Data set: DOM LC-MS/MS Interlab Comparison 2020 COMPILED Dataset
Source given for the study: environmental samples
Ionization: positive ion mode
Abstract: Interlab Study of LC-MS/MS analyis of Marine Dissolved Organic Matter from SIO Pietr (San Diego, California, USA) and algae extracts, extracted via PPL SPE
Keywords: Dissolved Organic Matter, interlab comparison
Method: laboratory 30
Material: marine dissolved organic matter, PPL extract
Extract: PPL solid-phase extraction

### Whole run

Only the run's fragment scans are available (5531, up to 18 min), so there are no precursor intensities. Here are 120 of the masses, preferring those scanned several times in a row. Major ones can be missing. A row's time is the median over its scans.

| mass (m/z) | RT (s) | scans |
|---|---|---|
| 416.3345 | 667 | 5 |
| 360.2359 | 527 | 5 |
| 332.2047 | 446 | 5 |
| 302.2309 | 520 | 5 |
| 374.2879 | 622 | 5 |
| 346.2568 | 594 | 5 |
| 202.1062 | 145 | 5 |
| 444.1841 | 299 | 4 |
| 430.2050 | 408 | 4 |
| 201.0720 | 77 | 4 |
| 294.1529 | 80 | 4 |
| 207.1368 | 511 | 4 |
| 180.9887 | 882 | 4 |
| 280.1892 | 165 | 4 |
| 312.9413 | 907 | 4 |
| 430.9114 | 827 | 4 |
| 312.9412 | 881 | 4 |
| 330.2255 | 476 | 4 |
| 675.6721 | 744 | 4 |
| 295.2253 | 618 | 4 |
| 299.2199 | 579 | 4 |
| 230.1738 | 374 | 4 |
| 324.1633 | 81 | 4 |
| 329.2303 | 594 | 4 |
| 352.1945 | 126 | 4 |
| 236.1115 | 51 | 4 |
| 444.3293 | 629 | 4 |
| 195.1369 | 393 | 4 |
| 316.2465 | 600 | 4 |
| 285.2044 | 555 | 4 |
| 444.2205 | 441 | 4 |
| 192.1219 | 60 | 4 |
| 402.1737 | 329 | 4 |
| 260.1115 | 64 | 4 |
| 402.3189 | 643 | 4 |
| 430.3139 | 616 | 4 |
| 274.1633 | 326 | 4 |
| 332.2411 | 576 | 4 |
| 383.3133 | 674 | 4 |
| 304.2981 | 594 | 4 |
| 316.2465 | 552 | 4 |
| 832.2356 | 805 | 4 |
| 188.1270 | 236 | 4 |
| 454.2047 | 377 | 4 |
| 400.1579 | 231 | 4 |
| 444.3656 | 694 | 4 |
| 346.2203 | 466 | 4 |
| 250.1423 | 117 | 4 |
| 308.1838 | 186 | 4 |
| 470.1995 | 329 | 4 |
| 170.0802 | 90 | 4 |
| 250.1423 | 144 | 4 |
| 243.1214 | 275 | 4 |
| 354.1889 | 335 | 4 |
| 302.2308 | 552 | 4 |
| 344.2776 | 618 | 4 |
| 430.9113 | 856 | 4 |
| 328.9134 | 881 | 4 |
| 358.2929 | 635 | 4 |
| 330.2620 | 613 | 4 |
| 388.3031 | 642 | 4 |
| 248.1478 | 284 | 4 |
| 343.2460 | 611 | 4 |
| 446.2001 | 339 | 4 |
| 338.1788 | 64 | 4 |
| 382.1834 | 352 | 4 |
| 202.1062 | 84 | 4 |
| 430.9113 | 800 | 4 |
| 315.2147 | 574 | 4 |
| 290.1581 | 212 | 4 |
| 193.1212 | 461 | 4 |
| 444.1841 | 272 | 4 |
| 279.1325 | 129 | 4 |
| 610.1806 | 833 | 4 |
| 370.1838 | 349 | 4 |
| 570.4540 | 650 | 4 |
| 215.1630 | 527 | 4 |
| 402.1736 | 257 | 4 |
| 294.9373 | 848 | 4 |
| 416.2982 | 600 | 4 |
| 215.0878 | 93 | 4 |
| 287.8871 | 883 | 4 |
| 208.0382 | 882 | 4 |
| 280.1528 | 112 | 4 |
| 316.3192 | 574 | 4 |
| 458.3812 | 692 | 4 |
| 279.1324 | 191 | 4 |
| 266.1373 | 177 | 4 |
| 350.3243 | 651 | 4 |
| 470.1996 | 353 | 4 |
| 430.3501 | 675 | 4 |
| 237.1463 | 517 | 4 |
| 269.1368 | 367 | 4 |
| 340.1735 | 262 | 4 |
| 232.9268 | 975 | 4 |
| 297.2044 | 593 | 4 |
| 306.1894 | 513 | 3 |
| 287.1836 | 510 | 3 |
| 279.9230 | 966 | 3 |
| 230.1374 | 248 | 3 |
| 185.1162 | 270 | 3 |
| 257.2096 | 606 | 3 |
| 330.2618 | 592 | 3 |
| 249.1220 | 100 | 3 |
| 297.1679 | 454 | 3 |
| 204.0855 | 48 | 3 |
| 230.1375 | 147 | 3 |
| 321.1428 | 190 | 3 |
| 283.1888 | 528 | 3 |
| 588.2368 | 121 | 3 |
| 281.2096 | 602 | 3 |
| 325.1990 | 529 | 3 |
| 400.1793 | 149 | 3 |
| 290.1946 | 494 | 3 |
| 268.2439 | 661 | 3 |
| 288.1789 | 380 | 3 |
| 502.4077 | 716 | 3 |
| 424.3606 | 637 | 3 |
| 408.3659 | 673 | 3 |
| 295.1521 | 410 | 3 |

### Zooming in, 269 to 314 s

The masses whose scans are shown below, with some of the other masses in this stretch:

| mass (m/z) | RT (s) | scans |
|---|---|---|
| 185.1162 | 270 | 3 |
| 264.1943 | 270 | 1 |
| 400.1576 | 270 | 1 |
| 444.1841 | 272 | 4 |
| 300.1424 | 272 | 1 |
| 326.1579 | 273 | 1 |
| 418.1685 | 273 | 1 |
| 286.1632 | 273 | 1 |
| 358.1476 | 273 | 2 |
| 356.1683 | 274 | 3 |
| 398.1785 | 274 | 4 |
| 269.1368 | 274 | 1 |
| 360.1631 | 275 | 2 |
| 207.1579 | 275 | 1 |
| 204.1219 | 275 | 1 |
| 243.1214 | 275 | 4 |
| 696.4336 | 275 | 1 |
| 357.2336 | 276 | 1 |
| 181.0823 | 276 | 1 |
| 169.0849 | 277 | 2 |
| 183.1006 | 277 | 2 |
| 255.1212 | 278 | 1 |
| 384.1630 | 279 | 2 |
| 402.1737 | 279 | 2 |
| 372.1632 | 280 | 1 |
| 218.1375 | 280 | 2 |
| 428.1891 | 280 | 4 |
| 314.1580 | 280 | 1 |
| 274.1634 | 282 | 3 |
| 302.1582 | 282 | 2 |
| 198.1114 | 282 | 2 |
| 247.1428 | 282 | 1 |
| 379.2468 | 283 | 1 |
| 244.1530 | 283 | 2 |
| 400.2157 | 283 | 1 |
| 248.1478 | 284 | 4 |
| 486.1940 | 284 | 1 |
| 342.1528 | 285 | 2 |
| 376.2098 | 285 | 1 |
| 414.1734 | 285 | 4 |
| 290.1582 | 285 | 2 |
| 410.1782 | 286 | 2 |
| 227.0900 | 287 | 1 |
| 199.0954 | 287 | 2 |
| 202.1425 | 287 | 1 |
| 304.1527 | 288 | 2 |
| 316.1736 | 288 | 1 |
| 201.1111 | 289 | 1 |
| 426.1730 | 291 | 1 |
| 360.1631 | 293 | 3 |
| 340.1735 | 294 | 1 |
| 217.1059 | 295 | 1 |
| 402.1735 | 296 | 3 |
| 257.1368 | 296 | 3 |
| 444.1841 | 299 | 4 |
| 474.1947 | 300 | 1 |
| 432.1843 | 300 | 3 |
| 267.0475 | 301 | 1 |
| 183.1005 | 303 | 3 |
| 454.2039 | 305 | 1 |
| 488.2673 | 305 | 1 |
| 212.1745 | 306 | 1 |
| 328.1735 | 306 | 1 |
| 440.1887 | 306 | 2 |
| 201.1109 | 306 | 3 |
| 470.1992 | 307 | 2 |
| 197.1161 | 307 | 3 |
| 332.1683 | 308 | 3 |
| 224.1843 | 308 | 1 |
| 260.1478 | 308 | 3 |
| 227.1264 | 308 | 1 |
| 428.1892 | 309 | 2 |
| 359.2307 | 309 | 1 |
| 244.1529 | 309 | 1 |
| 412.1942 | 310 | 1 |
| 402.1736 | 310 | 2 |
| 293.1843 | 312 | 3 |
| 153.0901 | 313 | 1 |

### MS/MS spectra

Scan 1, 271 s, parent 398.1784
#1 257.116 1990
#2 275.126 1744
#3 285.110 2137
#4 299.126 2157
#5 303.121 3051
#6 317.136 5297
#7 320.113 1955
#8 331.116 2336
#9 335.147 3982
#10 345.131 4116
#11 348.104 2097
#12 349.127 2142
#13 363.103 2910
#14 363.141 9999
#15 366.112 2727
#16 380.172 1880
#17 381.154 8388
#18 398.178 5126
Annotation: C19H28NO8+; most likely C19H24O8 as [M+NH4]+. No structure assigned. Estimated probability 0.97.
Annotated peaks:
m/z 257.116 C16H17O3+
m/z 275.126 C16H19O4+
m/z 285.110 C17H17O4+
m/z 299.126 C18H19O4+
m/z 303.121 C17H19O5+
m/z 317.136 C18H21O5+
m/z 331.116 C18H19O6+
m/z 335.147 C18H23O6+
m/z 345.131 C19H21O6+
m/z 363.141 C19H23O7+
m/z 398.178 C19H28NO8+ (precursor)

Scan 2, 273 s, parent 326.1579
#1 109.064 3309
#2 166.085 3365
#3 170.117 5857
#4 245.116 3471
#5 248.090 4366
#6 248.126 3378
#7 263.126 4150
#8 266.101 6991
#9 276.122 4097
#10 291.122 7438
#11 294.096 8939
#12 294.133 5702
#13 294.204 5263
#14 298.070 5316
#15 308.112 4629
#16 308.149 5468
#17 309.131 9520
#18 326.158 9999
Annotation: The ion is C16H24NO6+. Estimated probability 1.00.
Annotated peaks:
m/z 109.064 C7H9O+
m/z 166.085 C9H12NO2+
m/z 170.117 C9H16NO2+
m/z 245.116 C15H17O3+
m/z 248.090 C13H14NO4+
m/z 248.126 C14H18NO3+
m/z 263.126 C15H19O4+
m/z 266.101 C13H16NO5+
m/z 276.122 C15H18NO4+
m/z 291.122 C16H19O5+
m/z 294.133 C15H20NO5+
m/z 309.131 C16H21O6+
m/z 326.158 C16H24NO6+ (precursor)

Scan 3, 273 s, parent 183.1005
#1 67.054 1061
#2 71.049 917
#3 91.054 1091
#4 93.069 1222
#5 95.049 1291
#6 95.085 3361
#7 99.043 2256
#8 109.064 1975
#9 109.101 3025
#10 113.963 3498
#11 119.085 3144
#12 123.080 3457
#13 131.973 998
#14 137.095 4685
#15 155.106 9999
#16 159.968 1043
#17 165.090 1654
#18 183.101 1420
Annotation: The ion is C10H15O3+. Estimated probability 1.00.
Annotated peaks:
m/z 67.054 C5H7+
m/z 71.049 C4H7O+
m/z 91.054 C7H7+
m/z 93.069 C7H9+
m/z 95.049 C6H7O+
m/z 95.085 C7H11+
m/z 99.043 C5H7O2+
m/z 109.064 C7H9O+
m/z 109.101 C8H13+
m/z 119.085 C9H11+
m/z 123.080 C8H11O+
m/z 137.095 C9H13O+
m/z 155.106 C9H15O2+
m/z 165.090 C10H13O2+
m/z 183.101 C10H15O3+ (precursor)

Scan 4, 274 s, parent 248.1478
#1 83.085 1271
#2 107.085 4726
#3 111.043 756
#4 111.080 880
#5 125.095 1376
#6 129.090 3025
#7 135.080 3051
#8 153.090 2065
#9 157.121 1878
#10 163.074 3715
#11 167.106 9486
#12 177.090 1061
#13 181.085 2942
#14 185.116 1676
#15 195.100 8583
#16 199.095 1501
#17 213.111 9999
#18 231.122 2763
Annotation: C11H22NO5+; most likely C11H18O5 as [M+NH4]+. No structure assigned. Estimated probability 0.99.
Annotated peaks:
m/z 83.085 C6H11+
m/z 107.085 C8H11+
m/z 111.043 C6H7O2+
m/z 111.080 C7H11O+
m/z 125.095 C8H13O+
m/z 129.090 C7H13O2+
m/z 135.080 C9H11O+
m/z 153.090 C9H13O2+
m/z 157.121 C9H17O2+
m/z 163.074 C10H11O2+
m/z 167.106 C10H15O2+
m/z 177.090 C11H13O2+
m/z 181.085 C10H13O3+
m/z 185.116 C10H17O3+
m/z 195.100 C11H15O3+
m/z 199.095 C10H15O4+
m/z 213.111 C11H17O4+
m/z 231.122 C11H19O5+

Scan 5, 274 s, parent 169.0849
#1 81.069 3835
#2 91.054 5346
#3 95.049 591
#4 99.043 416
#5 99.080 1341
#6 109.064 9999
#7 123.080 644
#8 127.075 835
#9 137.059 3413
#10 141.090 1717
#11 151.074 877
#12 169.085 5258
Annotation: The ion is C9H13O3+. Estimated probability 1.00.
Annotated peaks:
m/z 81.069 C6H9+
m/z 91.054 C7H7+
m/z 95.049 C6H7O+
m/z 99.043 C5H7O2+
m/z 99.080 C6H11O+
m/z 109.064 C7H9O+
m/z 123.080 C8H11O+
m/z 127.075 C7H11O2+
m/z 137.059 C8H9O2+
m/z 141.090 C8H13O2+
m/z 151.074 C9H11O2+
m/z 169.085 C9H13O3+ (precursor)

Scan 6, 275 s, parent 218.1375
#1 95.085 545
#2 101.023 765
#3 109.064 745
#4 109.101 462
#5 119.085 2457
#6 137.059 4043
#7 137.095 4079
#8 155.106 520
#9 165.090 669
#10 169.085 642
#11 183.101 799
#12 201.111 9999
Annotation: The ion is C10H20NO4+. Estimated probability 1.00.
Annotated peaks:
m/z 95.085 C7H11+
m/z 101.023 C4H5O3+
m/z 109.064 C7H9O+
m/z 109.101 C8H13+
m/z 119.085 C9H11+
m/z 137.059 C8H9O2+
m/z 137.095 C9H13O+
m/z 155.106 C9H15O2+
m/z 165.090 C10H13O2+
m/z 169.085 C9H13O3+
m/z 183.101 C10H15O3+
m/z 201.111 C10H17O4+

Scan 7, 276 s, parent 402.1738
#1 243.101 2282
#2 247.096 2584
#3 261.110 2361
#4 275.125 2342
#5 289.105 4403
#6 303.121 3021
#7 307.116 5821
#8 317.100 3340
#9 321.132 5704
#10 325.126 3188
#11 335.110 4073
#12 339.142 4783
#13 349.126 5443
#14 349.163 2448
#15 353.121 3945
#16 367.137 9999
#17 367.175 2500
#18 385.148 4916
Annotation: C18H28NO9+; most likely C18H24O9 as [M+NH4]+. No structure assigned. Estimated probability 0.99.
Annotated peaks:
m/z 243.101 C15H15O3+
m/z 261.110 C15H17O4+
m/z 289.105 C16H17O5+
m/z 303.121 C17H19O5+
m/z 307.116 C16H19O6+
m/z 317.100 C17H17O6+
m/z 321.132 C17H21O6+
m/z 325.126 C16H21O7+
m/z 335.110 C17H19O7+
m/z 339.142 C17H23O7+
m/z 349.126 C18H21O7+
m/z 353.121 C17H21O8+
m/z 367.137 C18H23O8+
m/z 385.148 C18H25O9+

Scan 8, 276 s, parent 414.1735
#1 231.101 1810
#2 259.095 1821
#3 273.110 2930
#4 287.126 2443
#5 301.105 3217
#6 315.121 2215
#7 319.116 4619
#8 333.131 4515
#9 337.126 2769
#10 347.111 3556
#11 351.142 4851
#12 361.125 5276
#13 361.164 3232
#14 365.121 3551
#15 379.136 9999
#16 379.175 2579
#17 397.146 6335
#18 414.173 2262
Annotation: C19H28NO9+; most likely C19H24O9 as [M+NH4]+. No structure assigned. Estimated probability 0.96.
Annotated peaks:
m/z 231.101 C14H15O3+
m/z 273.110 C16H17O4+
m/z 287.126 C17H19O4+
m/z 301.105 C17H17O5+
m/z 315.121 C18H19O5+
m/z 319.116 C17H19O6+
m/z 333.131 C18H21O6+
m/z 337.126 C17H21O7+
m/z 347.111 C18H19O7+
m/z 351.142 C18H23O7+
m/z 361.125 C19H21O7+
m/z 365.121 C18H21O8+
m/z 379.136 C19H23O8+
m/z 397.146 C19H25O9+
m/z 414.173 C19H28NO9+ (precursor)

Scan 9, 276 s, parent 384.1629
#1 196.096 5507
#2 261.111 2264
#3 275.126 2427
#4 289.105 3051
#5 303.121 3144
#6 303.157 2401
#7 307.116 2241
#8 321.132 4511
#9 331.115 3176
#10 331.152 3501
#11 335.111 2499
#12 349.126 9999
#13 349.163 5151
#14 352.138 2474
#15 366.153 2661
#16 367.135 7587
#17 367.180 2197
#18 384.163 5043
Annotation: The ion is C18H26NO8+. Estimated probability 1.00.
Annotated peaks:
m/z 196.096 C10H14NO3+
m/z 261.111 C15H17O4+
m/z 275.126 C16H19O4+
m/z 289.105 C16H17O5+
m/z 303.121 C17H19O5+
m/z 307.116 C16H19O6+
m/z 321.132 C17H21O6+
m/z 331.115 C18H19O6+
m/z 335.111 C17H19O7+
m/z 349.126 C18H21O7+
m/z 366.153 C18H24NO7+
m/z 384.163 C18H26NO8+ (precursor)

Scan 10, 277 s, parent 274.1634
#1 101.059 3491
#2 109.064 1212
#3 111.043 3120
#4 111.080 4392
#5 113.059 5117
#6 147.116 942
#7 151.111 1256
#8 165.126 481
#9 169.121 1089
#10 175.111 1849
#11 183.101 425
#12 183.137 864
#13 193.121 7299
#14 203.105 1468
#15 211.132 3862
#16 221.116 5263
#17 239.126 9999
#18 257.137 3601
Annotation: The ion is C13H24NO5+. Estimated probability 1.00.
Annotated peaks:
m/z 101.059 C5H9O2+
m/z 109.064 C7H9O+
m/z 111.043 C6H7O2+
m/z 111.080 C7H11O+
m/z 113.059 C6H9O2+
m/z 147.116 C11H15+
m/z 151.111 C10H15O+
m/z 165.126 C11H17O+
m/z 169.121 C10H17O2+
m/z 175.111 C12H15O+
m/z 183.101 C10H15O3+
m/z 183.137 C11H19O2+
m/z 193.121 C12H17O2+
m/z 203.105 C13H15O2+
m/z 211.132 C12H19O3+
m/z 221.116 C13H17O3+
m/z 239.126 C13H19O4+
m/z 257.137 C13H21O5+

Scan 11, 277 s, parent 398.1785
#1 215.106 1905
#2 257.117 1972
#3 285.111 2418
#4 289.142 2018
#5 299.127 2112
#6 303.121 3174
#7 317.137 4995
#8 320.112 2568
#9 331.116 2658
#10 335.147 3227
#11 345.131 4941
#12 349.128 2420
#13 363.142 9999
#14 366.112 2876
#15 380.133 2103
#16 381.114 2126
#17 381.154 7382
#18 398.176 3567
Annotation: C19H28NO8+; most likely C19H24O8 as [M+NH4]+. No structure assigned. Estimated probability 0.96.
Annotated peaks:
m/z 215.106 C14H15O2+
m/z 285.111 C17H17O4+
m/z 289.142 C17H21O4+
m/z 299.127 C18H19O4+
m/z 303.121 C17H19O5+
m/z 317.137 C18H21O5+
m/z 331.116 C18H19O6+
m/z 335.147 C18H23O6+
m/z 345.131 C19H21O6+
m/z 363.142 C19H23O7+
m/z 398.176 C19H28NO8+ (precursor)

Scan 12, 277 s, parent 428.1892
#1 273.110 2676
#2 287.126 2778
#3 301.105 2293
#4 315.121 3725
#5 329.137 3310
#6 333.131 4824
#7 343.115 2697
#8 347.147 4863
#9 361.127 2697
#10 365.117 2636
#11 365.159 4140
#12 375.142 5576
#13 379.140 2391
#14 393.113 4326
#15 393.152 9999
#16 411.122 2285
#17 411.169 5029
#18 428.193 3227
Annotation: C20H30NO9+; most likely C20H26O9 as [M+NH4]+. No structure assigned. Estimated probability 0.97.
Annotated peaks:
m/z 287.126 C17H19O4+
m/z 301.105 C17H17O5+
m/z 315.121 C18H19O5+
m/z 329.137 C19H21O5+
m/z 333.131 C18H21O6+
m/z 343.115 C19H19O6+
m/z 347.147 C19H23O6+
m/z 361.127 C19H21O7+
m/z 375.142 C20H23O7+
m/z 393.152 C20H25O8+
m/z 428.193 C20H30NO9+ (precursor)

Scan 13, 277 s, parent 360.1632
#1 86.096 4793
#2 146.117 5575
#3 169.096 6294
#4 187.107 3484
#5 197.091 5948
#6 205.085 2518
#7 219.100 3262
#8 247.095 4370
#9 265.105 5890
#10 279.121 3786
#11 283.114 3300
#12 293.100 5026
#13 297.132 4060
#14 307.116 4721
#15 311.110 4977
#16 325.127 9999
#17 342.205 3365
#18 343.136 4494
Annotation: The ion is C16H26NO8+. Estimated probability 0.99.
Annotated peaks:
m/z 219.100 C13H15O3+
m/z 247.095 C14H15O4+
m/z 265.105 C14H17O5+
m/z 279.121 C15H19O5+
m/z 293.100 C15H17O6+
m/z 297.132 C15H21O6+
m/z 307.116 C16H19O6+
m/z 311.110 C15H19O7+
m/z 325.127 C16H21O7+
m/z 343.136 C16H23O8+

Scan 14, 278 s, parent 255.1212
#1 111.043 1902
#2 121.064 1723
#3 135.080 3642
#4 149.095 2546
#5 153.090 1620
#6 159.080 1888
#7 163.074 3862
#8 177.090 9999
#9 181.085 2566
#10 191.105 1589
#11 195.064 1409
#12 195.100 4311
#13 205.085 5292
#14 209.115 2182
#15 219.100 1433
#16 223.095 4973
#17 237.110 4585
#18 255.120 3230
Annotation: The ion is C13H19O5+. Estimated probability 1.00.
Annotated peaks:
m/z 111.043 C6H7O2+
m/z 121.064 C8H9O+
m/z 135.080 C9H11O+
m/z 149.095 C10H13O+
m/z 153.090 C9H13O2+
m/z 159.080 C11H11O+
m/z 163.074 C10H11O2+
m/z 177.090 C11H13O2+
m/z 181.085 C10H13O3+
m/z 191.105 C12H15O2+
m/z 195.064 C10H11O4+
m/z 195.100 C11H15O3+
m/z 205.085 C12H13O3+
m/z 209.115 C12H17O3+
m/z 219.100 C13H15O3+
m/z 223.095 C12H15O4+
m/z 237.110 C13H17O4+
m/z 255.120 C13H19O5+ (precursor)

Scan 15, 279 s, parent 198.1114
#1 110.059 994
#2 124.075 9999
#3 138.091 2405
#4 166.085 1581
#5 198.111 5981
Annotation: C10H16NO3+; most likely C10H15NO3 as [M+H]+. No structure assigned. Estimated probability 0.73.
Annotated peaks:
m/z 110.059 C6H8NO+
m/z 124.075 C7H10NO+
m/z 138.091 C8H12NO+
m/z 166.085 C9H12NO2+
m/z 198.111 C10H16NO3+ (precursor)

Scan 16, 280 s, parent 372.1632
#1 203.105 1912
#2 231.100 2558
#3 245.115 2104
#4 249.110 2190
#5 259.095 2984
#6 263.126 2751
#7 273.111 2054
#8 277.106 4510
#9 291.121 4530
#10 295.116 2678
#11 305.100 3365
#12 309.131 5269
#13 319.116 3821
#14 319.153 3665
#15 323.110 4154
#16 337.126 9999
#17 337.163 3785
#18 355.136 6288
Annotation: The ion is C17H26NO8+. Estimated probability 1.00.
Annotated peaks:
m/z 203.105 C13H15O2+
m/z 231.100 C14H15O3+
m/z 245.115 C15H17O3+
m/z 259.095 C15H15O4+
m/z 263.126 C15H19O4+
m/z 273.111 C16H17O4+
m/z 277.106 C15H17O5+
m/z 291.121 C16H19O5+
m/z 295.116 C15H19O6+
m/z 305.100 C16H17O6+
m/z 309.131 C16H21O6+
m/z 319.116 C17H19O6+
m/z 323.110 C16H19O7+
m/z 337.126 C17H21O7+
m/z 355.136 C17H23O8+

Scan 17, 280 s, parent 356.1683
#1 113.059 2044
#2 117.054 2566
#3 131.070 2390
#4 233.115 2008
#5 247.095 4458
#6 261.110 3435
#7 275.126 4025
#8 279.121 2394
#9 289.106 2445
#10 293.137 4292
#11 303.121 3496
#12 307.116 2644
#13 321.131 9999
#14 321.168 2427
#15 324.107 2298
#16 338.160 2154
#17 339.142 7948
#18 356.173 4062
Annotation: The ion is C17H26NO7+. Estimated probability 1.00.
Annotated peaks:
m/z 113.059 C6H9O2+
m/z 117.054 C5H9O3+
m/z 131.070 C6H11O3+
m/z 233.115 C14H17O3+
m/z 247.095 C14H15O4+
m/z 261.110 C15H17O4+
m/z 275.126 C16H19O4+
m/z 279.121 C15H19O5+
m/z 289.106 C16H17O5+
m/z 293.137 C16H21O5+
m/z 303.121 C17H19O5+
m/z 307.116 C16H19O6+
m/z 321.131 C17H21O6+
m/z 339.142 C17H23O7+

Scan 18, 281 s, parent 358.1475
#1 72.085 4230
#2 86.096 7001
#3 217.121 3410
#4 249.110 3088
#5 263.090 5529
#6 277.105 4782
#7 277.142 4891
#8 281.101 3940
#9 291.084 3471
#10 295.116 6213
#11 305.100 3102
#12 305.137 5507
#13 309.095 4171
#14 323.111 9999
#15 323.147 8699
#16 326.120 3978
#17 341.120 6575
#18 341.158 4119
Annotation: The ion is C16H24NO8+. Estimated probability 1.00.
Annotated peaks:
m/z 217.121 C14H17O2+
m/z 249.110 C14H17O4+
m/z 263.090 C14H15O5+
m/z 277.105 C15H17O5+
m/z 281.101 C14H17O6+
m/z 291.084 C15H15O6+
m/z 295.116 C15H19O6+
m/z 305.100 C16H17O6+
m/z 309.095 C15H17O7+
m/z 323.111 C16H19O7+
m/z 341.120 C16H21O8+

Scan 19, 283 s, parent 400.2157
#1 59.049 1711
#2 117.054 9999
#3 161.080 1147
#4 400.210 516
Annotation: C16H34NO10+; most likely C16H30O10 as [M+NH4]+. No structure assigned. Estimated probability 0.97.
Annotated peaks:
m/z 59.049 C3H7O+
m/z 117.054 C5H9O3+
m/z 161.080 C7H13O4+
Chance of each structure for C16H30O10 [M+NH4]+:
COC(=O)COCCOCCOCCOCCOCCOCC(=O)OC: 0.47
O=C(O)CCOCCOCCOCCOCCOCCOCCC(=O)O: 0.04
not listed: 0.49

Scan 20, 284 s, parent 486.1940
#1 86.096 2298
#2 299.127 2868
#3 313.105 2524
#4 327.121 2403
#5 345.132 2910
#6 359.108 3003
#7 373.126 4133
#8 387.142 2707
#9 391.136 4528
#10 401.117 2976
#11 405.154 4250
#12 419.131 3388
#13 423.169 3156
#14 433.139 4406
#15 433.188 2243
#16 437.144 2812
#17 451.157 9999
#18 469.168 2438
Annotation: The ion is C22H32NO11+. Estimated probability 1.00.
Annotated peaks:
m/z 327.121 C19H19O5+
m/z 345.132 C19H21O6+
m/z 373.126 C20H21O7+
m/z 387.142 C21H23O7+
m/z 391.136 C20H23O8+
m/z 419.131 C21H23O9+
m/z 451.157 C22H27O10+
m/z 469.168 C22H29O11+

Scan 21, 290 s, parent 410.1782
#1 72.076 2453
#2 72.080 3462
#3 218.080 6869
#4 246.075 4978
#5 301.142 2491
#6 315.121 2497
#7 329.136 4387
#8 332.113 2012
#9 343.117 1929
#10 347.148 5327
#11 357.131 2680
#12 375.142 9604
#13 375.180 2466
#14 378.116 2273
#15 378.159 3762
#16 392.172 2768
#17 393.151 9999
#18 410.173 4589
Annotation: The ion is C20H28NO8+. Estimated probability 0.97.
Annotated peaks:
m/z 218.080 C12H12NO3+
m/z 246.075 C13H12NO4+
m/z 301.142 C18H21O4+
m/z 315.121 C18H19O5+
m/z 329.136 C19H21O5+
m/z 347.148 C19H23O6+
m/z 357.131 C20H21O6+
m/z 375.142 C20H23O7+
m/z 393.151 C20H25O8+

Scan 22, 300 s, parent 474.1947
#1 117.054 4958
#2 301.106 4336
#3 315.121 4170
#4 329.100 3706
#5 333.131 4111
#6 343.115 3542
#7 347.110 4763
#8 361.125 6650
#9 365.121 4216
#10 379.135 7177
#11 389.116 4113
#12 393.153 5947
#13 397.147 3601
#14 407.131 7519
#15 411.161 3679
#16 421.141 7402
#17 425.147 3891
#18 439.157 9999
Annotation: The ion is C21H32NO11+. Estimated probability 0.95.
Annotated peaks:
m/z 117.054 C5H9O3+
m/z 315.121 C18H19O5+
m/z 329.100 C18H17O6+
m/z 333.131 C18H21O6+
m/z 343.115 C19H19O6+
m/z 347.110 C18H19O7+
m/z 365.121 C18H21O8+
m/z 393.153 C20H25O8+
m/z 397.147 C19H25O9+
m/z 407.131 C20H23O9+
m/z 411.161 C20H27O9+
m/z 439.157 C21H27O10+

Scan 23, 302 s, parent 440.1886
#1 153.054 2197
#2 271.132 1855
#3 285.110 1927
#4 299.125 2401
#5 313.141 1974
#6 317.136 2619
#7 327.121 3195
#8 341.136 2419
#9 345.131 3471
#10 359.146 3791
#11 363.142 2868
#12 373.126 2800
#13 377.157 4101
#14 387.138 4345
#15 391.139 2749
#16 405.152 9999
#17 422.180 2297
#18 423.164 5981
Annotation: C21H30NO9+; most likely C21H26O9 as [M+NH4]+. No structure assigned. Estimated probability 0.95.
Annotated peaks:
m/z 153.054 C8H9O3+
m/z 271.132 C17H19O3+
m/z 299.125 C18H19O4+
m/z 313.141 C19H21O4+
m/z 317.136 C18H21O5+
m/z 327.121 C19H19O5+
m/z 341.136 C20H21O5+
m/z 345.131 C19H21O6+
m/z 359.146 C20H23O6+
m/z 363.142 C19H23O7+
m/z 373.126 C20H21O7+
m/z 377.157 C20H25O7+
m/z 405.152 C21H25O8+

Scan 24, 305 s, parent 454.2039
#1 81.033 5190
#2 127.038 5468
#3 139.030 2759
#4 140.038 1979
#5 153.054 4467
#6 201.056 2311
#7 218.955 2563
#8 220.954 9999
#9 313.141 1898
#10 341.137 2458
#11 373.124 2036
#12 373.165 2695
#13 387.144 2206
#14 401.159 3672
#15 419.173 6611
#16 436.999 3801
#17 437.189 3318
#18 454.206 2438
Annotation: Best ion formula, uncertain: C22H32NO9+. This spectrum alone may not be enough to confirm it.

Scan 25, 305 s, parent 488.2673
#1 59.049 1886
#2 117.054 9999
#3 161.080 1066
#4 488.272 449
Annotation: C20H42NO12+; most likely C20H38O12 as [M+NH4]+. No structure assigned. Estimated probability 0.94. Class: Carboxylic acids and derivatives.
Annotated peaks:
m/z 59.049 C3H7O+
m/z 117.054 C5H9O3+
m/z 161.080 C7H13O4+
m/z 488.272 C20H42NO12+ (precursor)
Chance of each structure for C20H38O12 [M+NH4]+:
COC(=O)COCCOCCOCCOCCOCCOCCOCCOCC(=O)OC: 0.46
O=C(O)CCOCCOCCOCCOCCOCCOCCOCCOCCC(=O)O: 0.08
not listed: 0.46

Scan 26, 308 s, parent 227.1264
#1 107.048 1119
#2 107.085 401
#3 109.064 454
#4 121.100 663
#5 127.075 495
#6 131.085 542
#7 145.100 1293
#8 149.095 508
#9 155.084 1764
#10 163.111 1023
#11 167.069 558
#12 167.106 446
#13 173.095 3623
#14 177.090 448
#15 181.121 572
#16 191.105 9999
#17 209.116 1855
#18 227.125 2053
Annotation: The ion is C12H19O4+. Estimated probability 1.00.
Annotated peaks:
m/z 107.048 C7H7O+
m/z 107.085 C8H11+
m/z 109.064 C7H9O+
m/z 121.100 C9H13+
m/z 127.075 C7H11O2+
m/z 131.085 C10H11+
m/z 145.100 C11H13+
m/z 149.095 C10H13O+
m/z 155.084 C12H11+
m/z 163.111 C11H15O+
m/z 167.069 C9H11O3+
m/z 167.106 C10H15O2+
m/z 173.095 C12H13O+
m/z 177.090 C11H13O2+
m/z 181.121 C11H17O2+
m/z 191.105 C12H15O2+
m/z 209.116 C12H17O3+
m/z 227.125 C12H19O4+ (precursor)

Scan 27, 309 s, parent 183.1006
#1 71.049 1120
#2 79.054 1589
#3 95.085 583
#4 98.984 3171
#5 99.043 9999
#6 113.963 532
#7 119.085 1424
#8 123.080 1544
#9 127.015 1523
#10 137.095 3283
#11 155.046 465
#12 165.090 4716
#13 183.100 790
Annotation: The ion is C10H15O3+. Estimated probability 1.00.
Annotated peaks:
m/z 71.049 C4H7O+
m/z 79.054 C6H7+
m/z 95.085 C7H11+
m/z 99.043 C5H7O2+
m/z 119.085 C9H11+
m/z 123.080 C8H11O+
m/z 137.095 C9H13O+
m/z 165.090 C10H13O2+
m/z 183.100 C10H15O3+ (precursor)

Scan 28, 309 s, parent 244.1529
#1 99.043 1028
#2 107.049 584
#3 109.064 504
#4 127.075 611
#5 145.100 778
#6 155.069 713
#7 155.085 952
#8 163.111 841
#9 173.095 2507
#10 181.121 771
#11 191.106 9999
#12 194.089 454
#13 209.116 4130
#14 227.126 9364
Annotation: The ion is C12H22NO4+. Estimated probability 1.00.
Annotated peaks:
m/z 99.043 C5H7O2+
m/z 107.049 C7H7O+
m/z 109.064 C7H9O+
m/z 127.075 C7H11O2+
m/z 145.100 C11H13+
m/z 155.069 C8H11O3+
m/z 155.085 C12H11+
m/z 163.111 C11H15O+
m/z 173.095 C12H13O+
m/z 181.121 C11H17O2+
m/z 191.106 C12H15O2+
m/z 209.116 C12H17O3+
m/z 227.126 C12H19O4+

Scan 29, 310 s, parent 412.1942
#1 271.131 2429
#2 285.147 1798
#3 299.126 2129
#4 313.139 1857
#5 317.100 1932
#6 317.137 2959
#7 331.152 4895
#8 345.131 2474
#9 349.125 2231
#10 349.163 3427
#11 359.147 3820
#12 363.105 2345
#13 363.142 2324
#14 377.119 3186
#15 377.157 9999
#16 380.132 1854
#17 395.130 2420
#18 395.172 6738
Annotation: C20H30NO8+; most likely C20H26O8 as [M+NH4]+. No structure assigned. Estimated probability 0.97.
Annotated peaks:
m/z 271.131 C17H19O3+
m/z 285.147 C18H21O3+
m/z 299.126 C18H19O4+
m/z 317.100 C17H17O6+
m/z 317.137 C18H21O5+
m/z 331.152 C19H23O5+
m/z 345.131 C19H21O6+
m/z 349.125 C18H21O7+
m/z 349.163 C19H25O6+
m/z 359.147 C20H23O6+
m/z 363.142 C19H23O7+
m/z 377.157 C20H25O7+

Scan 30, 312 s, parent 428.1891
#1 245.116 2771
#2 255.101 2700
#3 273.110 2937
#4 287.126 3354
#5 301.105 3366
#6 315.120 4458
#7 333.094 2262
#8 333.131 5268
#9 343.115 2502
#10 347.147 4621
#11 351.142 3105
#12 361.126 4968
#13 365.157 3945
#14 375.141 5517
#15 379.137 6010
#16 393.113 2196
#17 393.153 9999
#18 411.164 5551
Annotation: C20H30NO9+; most likely C20H26O9 as [M+NH4]+. No structure assigned. Estimated probability 0.96.
Annotated peaks:
m/z 245.116 C15H17O3+
m/z 287.126 C17H19O4+
m/z 301.105 C17H17O5+
m/z 315.120 C18H19O5+
m/z 333.131 C18H21O6+
m/z 343.115 C19H19O6+
m/z 347.147 C19H23O6+
m/z 351.142 C18H23O7+
m/z 361.126 C19H21O7+
m/z 365.157 C19H25O7+
m/z 375.141 C20H23O7+
m/z 379.137 C19H23O8+
m/z 393.153 C20H25O8+

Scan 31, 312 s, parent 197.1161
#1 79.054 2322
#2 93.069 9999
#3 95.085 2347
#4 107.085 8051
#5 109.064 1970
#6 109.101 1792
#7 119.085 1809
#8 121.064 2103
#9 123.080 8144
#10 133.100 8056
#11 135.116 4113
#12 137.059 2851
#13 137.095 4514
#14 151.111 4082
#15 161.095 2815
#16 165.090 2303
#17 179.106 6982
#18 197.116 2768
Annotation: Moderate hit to Loliolide, CC1(C)CC(O)CC2(C)OC(=O)C=C12; C11H16O3 as [M+H]+. The formula is firmer than the structure.
Annotated peaks:
m/z 79.054 C6H7+
m/z 93.069 C7H9+
m/z 95.085 C7H11+
m/z 107.085 C8H11+
m/z 109.064 C7H9O+
m/z 109.101 C8H13+
m/z 119.085 C9H11+
m/z 121.064 C8H9O+
m/z 123.080 C8H11O+
m/z 133.100 C10H13+
m/z 135.116 C10H15+
m/z 137.059 C8H9O2+
m/z 137.095 C9H13O+
m/z 151.111 C10H15O+
m/z 161.095 C11H13O+
m/z 179.106 C11H15O2+
m/z 197.116 C11H17O3+ (precursor)

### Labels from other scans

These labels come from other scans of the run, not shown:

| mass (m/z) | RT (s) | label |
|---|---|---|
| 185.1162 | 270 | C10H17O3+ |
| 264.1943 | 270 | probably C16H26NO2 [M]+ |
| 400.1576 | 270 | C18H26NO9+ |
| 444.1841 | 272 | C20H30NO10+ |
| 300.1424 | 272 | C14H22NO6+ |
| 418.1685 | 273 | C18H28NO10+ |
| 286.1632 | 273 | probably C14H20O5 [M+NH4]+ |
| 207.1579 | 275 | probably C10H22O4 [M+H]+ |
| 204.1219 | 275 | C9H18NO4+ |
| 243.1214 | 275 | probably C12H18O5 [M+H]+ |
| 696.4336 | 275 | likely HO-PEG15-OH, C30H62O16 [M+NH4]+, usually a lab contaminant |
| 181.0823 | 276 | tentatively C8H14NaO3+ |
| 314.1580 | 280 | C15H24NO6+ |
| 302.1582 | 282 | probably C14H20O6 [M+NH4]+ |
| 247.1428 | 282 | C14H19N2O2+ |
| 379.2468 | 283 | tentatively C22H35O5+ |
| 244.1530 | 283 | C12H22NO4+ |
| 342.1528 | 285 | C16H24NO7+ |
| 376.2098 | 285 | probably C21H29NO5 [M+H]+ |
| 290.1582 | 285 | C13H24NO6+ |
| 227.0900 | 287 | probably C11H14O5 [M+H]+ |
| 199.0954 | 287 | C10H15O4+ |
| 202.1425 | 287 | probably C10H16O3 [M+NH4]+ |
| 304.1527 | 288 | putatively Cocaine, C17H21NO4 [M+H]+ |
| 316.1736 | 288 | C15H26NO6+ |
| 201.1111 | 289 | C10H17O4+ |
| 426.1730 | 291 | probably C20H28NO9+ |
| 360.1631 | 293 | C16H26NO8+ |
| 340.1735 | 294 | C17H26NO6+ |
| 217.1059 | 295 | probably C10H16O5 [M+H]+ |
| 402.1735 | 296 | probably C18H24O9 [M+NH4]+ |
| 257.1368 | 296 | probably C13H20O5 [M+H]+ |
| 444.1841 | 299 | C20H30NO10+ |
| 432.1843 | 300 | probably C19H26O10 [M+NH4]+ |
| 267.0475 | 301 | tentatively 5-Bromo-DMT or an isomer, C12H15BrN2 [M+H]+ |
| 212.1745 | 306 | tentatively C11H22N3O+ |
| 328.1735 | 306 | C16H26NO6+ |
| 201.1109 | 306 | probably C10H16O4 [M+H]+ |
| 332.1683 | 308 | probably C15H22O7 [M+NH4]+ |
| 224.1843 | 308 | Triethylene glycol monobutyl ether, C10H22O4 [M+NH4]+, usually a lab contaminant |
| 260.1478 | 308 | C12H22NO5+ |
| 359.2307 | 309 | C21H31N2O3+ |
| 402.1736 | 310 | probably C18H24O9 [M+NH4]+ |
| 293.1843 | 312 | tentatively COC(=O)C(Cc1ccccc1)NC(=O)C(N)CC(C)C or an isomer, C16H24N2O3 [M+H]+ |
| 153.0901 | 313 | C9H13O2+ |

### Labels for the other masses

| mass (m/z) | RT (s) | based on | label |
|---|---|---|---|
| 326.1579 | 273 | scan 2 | C16H24NO6+ |
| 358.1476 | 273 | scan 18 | C16H24NO8+ |
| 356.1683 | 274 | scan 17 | C17H26NO7+ |
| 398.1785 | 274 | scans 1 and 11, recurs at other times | probably C19H24O8 [M+NH4]+ (perhaps background, or a peak's tail) |
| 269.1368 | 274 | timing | probably [M+H]+ of the molecule that gives 286.1632 (C14H20O5) |
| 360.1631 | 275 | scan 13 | C16H26NO8+ |
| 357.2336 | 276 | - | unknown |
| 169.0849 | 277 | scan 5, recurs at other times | C9H13O3+ (perhaps background, or a peak's tail) |
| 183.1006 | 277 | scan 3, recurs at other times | C10H15O3+ (perhaps background, or a peak's tail) |
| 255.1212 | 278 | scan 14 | C13H19O5+ |
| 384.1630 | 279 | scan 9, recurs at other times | C18H26NO8+ (perhaps background, or a peak's tail) |
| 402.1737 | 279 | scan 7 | probably C18H24O9 [M+NH4]+ |
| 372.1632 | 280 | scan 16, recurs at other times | C17H26NO8+ (perhaps background, or a peak's tail) |
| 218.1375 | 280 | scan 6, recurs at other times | C10H20NO4+ (perhaps background, or a peak's tail) |
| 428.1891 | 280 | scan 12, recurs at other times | probably C20H26O9 [M+NH4]+ (perhaps background, or a peak's tail) |
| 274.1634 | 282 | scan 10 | C13H24NO5+ |
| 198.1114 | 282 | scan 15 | probably C10H15NO3 [M+H]+ |
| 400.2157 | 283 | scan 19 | probably C16H30O10 [M+NH4]+ |
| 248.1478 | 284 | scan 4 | probably C11H18O5 [M+NH4]+ |
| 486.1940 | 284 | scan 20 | C22H32NO11+ |
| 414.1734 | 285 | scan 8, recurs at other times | probably C19H24O9 [M+NH4]+ (perhaps background, or a peak's tail) |
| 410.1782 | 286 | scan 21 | C20H28NO8+ |
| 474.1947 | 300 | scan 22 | C21H32NO11+ |
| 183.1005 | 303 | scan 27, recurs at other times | C10H15O3+ (perhaps background, or a peak's tail) |
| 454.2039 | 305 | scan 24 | tentatively C22H32NO9+ |
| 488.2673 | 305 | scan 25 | probably C20H38O12 [M+NH4]+ |
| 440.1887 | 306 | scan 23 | probably C21H26O9 [M+NH4]+ |
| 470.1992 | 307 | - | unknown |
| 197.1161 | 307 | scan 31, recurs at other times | tentatively Loliolide or an isomer, C11H16O3 [M+H]+ (perhaps background, or a peak's tail) |
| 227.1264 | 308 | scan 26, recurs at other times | C12H19O4+ (perhaps background, or a peak's tail) |
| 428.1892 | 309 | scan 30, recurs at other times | probably C20H26O9 [M+NH4]+ (perhaps background, or a peak's tail) |
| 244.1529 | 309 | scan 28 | C12H22NO4+ |
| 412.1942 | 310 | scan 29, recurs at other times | probably C20H26O8 [M+NH4]+ (perhaps background, or a peak's tail) |

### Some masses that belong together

- At 273 s, 2 masses probably come from one molecule, C14H20O5: 286.1632 [M+NH4]+ and 269.1368 [M+H]+.